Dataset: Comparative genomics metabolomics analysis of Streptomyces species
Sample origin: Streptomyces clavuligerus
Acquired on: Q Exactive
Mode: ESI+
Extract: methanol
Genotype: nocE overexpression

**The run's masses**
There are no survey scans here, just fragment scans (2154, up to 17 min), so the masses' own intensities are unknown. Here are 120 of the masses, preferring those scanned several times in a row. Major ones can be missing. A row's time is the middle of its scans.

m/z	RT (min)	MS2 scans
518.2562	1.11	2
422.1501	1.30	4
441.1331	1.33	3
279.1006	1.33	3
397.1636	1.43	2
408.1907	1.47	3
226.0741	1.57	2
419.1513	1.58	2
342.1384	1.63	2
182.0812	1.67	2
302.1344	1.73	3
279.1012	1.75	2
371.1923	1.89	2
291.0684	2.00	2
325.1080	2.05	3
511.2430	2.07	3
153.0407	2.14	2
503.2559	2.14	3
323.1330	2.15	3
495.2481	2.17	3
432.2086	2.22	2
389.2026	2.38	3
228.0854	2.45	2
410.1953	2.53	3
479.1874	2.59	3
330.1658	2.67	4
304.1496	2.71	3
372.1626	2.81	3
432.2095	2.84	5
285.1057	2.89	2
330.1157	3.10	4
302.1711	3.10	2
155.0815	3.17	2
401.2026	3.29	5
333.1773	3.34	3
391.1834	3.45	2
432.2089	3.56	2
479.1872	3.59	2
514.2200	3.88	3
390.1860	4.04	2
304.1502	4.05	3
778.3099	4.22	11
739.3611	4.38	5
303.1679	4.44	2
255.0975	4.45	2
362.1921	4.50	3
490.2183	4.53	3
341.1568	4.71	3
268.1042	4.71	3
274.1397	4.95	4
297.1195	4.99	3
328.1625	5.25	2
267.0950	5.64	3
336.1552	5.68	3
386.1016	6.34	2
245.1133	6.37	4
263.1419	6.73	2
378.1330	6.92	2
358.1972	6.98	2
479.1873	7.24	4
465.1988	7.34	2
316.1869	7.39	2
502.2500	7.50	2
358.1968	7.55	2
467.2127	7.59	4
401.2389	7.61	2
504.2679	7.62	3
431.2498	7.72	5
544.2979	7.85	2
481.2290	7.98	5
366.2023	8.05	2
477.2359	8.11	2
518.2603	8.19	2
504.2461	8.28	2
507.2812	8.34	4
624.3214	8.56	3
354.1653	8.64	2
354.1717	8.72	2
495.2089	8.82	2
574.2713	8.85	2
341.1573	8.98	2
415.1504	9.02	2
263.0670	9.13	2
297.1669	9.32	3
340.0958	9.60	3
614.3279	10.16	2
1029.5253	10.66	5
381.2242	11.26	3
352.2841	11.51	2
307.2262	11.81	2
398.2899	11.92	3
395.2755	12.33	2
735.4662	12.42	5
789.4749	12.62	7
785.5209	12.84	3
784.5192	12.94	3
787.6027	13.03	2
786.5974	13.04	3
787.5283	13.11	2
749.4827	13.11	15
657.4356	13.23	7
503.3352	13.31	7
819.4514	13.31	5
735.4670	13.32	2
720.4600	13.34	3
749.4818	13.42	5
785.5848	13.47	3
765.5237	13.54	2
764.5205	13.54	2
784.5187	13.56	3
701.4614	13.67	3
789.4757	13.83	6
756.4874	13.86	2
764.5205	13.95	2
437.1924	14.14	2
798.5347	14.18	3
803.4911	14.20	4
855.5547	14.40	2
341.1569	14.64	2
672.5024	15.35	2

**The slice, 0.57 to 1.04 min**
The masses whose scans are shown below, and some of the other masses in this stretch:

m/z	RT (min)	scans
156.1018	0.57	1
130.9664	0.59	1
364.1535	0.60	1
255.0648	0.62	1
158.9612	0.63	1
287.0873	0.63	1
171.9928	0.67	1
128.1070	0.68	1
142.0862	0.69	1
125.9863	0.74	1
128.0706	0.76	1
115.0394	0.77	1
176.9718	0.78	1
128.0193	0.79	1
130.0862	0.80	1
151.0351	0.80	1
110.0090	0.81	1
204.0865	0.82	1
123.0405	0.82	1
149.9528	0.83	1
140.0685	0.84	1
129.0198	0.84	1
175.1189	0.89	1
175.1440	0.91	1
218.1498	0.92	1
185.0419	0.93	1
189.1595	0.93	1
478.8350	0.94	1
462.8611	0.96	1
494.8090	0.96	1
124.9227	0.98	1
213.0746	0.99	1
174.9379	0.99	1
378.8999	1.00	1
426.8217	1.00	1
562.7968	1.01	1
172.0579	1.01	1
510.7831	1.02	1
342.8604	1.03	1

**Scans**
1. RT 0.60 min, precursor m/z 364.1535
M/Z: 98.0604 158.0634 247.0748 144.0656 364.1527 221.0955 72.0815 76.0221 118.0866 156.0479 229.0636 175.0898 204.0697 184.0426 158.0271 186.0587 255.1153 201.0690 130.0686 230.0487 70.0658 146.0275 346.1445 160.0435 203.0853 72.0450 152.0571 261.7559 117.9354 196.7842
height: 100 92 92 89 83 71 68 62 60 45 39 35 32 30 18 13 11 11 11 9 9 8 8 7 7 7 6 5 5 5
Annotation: [M+H]+ of C14H25N3O6S; a weak lead is Acv tripeptide, CC(C)C(NC(=O)C(CS)NC(=O)CCCC(N)C(=O)O)C(=O)O or something close to it.
Peak assignments: 70.0658 C4H8N+ | 72.0450 C3H6NO+ | 72.0815 C4H10N+ | 76.0221 C2H6NS+ | 98.0604 C5H8NO+ | 118.0866 C5H12NO2+ | 130.0686 C6H12NS+ | 144.0656 C6H10NO3+ | 146.0275 C5H8NO2S+ | 156.0479 C7H10NOS+ | 158.0271 C6H8NO2S+ | 158.0634 C7H12NOS+ | 160.0435 C6H10NO2S+ | 175.0898 C7H15N2OS+ | 184.0426 C8H10NO2S+ | 186.0587 C8H12NO2S+ | 201.0690 C8H13N2O2S+ | 203.0853 C8H15N2O2S+ | 204.0697 C8H14NO3S+ | 221.0955 C8H17N2O3S+ | 230.0487 C9H12NO4S+ | 247.0748 C9H15N2O4S+ | 346.1445 C14H24N3O5S+ (H2O lost) | 364.1527 C14H26N3O6S+ (precursor)
Structure candidates for C14H25N3O6S [M+H]+, most likely first: Acv tripeptide, CC(C)C(NC(=O)C(CS)NC(=O)CCCC(N)C(=O)O)C(=O)O, p=0.37 | something else, p=0.63

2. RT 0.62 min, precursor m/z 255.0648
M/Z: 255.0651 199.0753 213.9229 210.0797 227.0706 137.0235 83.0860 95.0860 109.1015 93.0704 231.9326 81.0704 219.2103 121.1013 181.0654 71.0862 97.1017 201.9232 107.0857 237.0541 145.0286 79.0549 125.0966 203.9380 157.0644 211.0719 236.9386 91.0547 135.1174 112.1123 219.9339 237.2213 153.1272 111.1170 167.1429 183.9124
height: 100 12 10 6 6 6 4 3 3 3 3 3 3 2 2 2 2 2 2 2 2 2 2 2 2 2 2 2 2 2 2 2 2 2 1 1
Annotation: Composition C15H11O4+; not identified further.

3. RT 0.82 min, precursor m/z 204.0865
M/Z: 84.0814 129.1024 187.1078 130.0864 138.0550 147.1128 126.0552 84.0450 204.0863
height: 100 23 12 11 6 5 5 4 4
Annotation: [M+H-H2O]+ of C8H15NO6; a weak lead is N-acetylglucosamine, CC(=O)NC1C(O)OC(CO)C(O)C1O or something close to it.
Peak assignments: 84.0814 C5H10N+ | 126.0552 C6H8NO2+ (C2H6O3 lost) | 130.0864 C6H12NO2+ (C2H2O3 lost) | 138.0550 C7H8NO2+ | 204.0863 C8H14NO5+ (precursor)
Structure candidates, most likely first: N-acetylglucosamine, CC(=O)NC1C(O)OC(CO)C(O)C1O as [M+H-H2O]+, p=0.37 | CC1=NC2C(O1)OC(CO)C(O)C2O as [M+H]+, p=0.07 | N-Acetyl-D-Mannosamine, CC(=O)NC(C=O)C(O)C(O)C(O)CO as [M+H-H2O]+, p=0.05 | something else, p=0.51

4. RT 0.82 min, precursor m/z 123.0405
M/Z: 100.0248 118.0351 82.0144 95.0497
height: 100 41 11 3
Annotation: Likely magnesium adduct ion: MgC4H7N2O+.

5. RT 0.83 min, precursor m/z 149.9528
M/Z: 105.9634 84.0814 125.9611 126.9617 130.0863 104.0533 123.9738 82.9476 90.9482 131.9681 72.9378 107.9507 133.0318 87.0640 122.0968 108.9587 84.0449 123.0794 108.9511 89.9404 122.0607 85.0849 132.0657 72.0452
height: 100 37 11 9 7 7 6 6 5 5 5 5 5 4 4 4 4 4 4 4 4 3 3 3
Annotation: Mass differences fit CO2 to 105.9634.

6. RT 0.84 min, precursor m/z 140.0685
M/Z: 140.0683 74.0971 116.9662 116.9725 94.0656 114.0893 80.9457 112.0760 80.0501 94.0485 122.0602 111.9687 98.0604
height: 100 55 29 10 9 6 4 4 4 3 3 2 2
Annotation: Unassigned.

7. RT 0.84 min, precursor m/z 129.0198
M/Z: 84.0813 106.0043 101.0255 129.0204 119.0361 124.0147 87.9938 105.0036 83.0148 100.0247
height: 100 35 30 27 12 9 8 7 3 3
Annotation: Mass differences fit CO to 101.0255.

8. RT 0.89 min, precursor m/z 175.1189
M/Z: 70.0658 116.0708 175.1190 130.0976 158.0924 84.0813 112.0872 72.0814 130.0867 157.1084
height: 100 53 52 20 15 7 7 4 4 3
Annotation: Likely Arginine, NC(N)=NCCCC(N)C(=O)O (C6H14N4O2, [M+H]+). Class: Carboxylic acids and derivatives.
Peak assignments: 70.0658 C4H8N+ | 72.0814 C4H10N+ | 84.0813 C5H10N+ (CH5N3O2 lost) | 112.0872 C5H10N3+ (CH5NO2 lost) | 116.0708 C5H10NO2+ from *CCCC(N)C(=O)O | 130.0976 C5H12N3O+ (CH3NO lost) | 158.0924 C6H12N3O2+ (NH3 lost) | 175.1190 C6H15N4O2+ (precursor)
Structure candidates for C6H14N4O2 [M+H]+, most likely first: Arginine, NC(N)=NCCCC(N)C(=O)O, p=0.84 | something else, p=0.16

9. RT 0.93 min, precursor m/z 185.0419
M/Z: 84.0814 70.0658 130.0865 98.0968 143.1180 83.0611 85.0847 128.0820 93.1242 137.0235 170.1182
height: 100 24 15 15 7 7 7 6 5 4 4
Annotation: No annotation.

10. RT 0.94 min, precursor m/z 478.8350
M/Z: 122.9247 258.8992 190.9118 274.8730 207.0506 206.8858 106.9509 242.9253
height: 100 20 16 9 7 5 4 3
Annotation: Likely inorganic or metal-containing ion.

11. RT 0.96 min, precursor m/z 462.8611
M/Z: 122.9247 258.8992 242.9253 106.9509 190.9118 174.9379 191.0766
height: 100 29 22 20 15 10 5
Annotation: Likely inorganic or metal-containing ion.

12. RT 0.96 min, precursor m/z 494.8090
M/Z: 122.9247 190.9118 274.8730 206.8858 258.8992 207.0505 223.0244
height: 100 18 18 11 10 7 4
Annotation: Likely inorganic or metal-containing ion.

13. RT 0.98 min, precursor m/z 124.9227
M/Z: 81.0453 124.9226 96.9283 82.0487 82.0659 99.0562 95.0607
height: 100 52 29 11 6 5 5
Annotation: Mass differences fit CO to 96.9283.

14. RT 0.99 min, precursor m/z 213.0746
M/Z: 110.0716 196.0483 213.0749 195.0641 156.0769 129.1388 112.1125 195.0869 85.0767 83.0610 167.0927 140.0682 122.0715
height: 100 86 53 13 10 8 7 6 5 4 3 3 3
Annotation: Best ion formula, uncertain: C6H14KN4O2+. Another ion of the same compound would help confirm this.
Peak assignments: 85.0767 C4H9N2+ | 110.0716 C5H8N3+ | 156.0769 C6H10N3O2+ | 195.0641 C6H12KN4O+ (H2O lost) | 196.0483 C6H11KN3O2+ (NH3 lost) | 213.0749 C6H14KN4O2+ (precursor)

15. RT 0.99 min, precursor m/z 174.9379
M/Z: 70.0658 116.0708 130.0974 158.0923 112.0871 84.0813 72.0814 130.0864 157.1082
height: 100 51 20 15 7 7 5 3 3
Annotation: Likely salt cluster ion: C2H2O4Na2K+. This scan alone may not settle the call.

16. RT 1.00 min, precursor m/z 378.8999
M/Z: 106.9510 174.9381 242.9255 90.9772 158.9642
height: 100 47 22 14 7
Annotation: Likely inorganic or metal-containing ion.

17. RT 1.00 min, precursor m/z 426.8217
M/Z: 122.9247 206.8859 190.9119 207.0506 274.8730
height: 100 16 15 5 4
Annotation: Likely inorganic or metal-containing ion.

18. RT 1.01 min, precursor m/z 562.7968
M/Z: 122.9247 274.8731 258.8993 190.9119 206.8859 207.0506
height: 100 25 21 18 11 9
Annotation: Likely inorganic or metal-containing ion.

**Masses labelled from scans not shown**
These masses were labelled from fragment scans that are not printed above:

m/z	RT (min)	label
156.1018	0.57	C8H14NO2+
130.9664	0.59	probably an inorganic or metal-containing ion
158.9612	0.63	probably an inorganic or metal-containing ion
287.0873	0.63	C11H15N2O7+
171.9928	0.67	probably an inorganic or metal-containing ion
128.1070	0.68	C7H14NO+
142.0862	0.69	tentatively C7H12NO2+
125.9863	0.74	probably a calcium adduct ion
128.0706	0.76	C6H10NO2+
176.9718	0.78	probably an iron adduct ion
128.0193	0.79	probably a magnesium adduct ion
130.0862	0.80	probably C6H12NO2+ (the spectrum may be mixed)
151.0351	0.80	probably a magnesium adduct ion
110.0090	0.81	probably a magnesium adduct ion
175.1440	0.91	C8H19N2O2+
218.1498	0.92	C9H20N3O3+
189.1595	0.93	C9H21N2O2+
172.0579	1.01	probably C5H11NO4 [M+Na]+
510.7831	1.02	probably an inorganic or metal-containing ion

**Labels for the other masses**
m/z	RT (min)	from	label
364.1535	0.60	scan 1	tentatively Acv tripeptide or an isomer, C14H25N3O6S [M+H]+
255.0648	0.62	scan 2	probably C15H11O4+
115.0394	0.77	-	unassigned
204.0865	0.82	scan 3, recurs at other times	tentatively N-acetylglucosamine or an isomer, C8H15NO6 [M+H-H2O]+ (perhaps background, or a peak's tail)
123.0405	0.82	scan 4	probably a magnesium adduct ion
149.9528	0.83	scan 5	unassigned
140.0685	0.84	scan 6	unassigned
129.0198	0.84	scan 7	unassigned
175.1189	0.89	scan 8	likely Arginine, C6H14N4O2 [M+H]+
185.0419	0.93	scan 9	unassigned
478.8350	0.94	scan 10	probably an inorganic or metal-containing ion
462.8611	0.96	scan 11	probably an inorganic or metal-containing ion
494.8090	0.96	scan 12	probably an inorganic or metal-containing ion
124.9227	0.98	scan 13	unassigned
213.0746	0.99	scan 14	tentatively C6H14KN4O2+
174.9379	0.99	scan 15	probably a salt cluster ion
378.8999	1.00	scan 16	probably an inorganic or metal-containing ion
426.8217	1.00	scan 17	probably an inorganic or metal-containing ion
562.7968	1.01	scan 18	probably an inorganic or metal-containing ion
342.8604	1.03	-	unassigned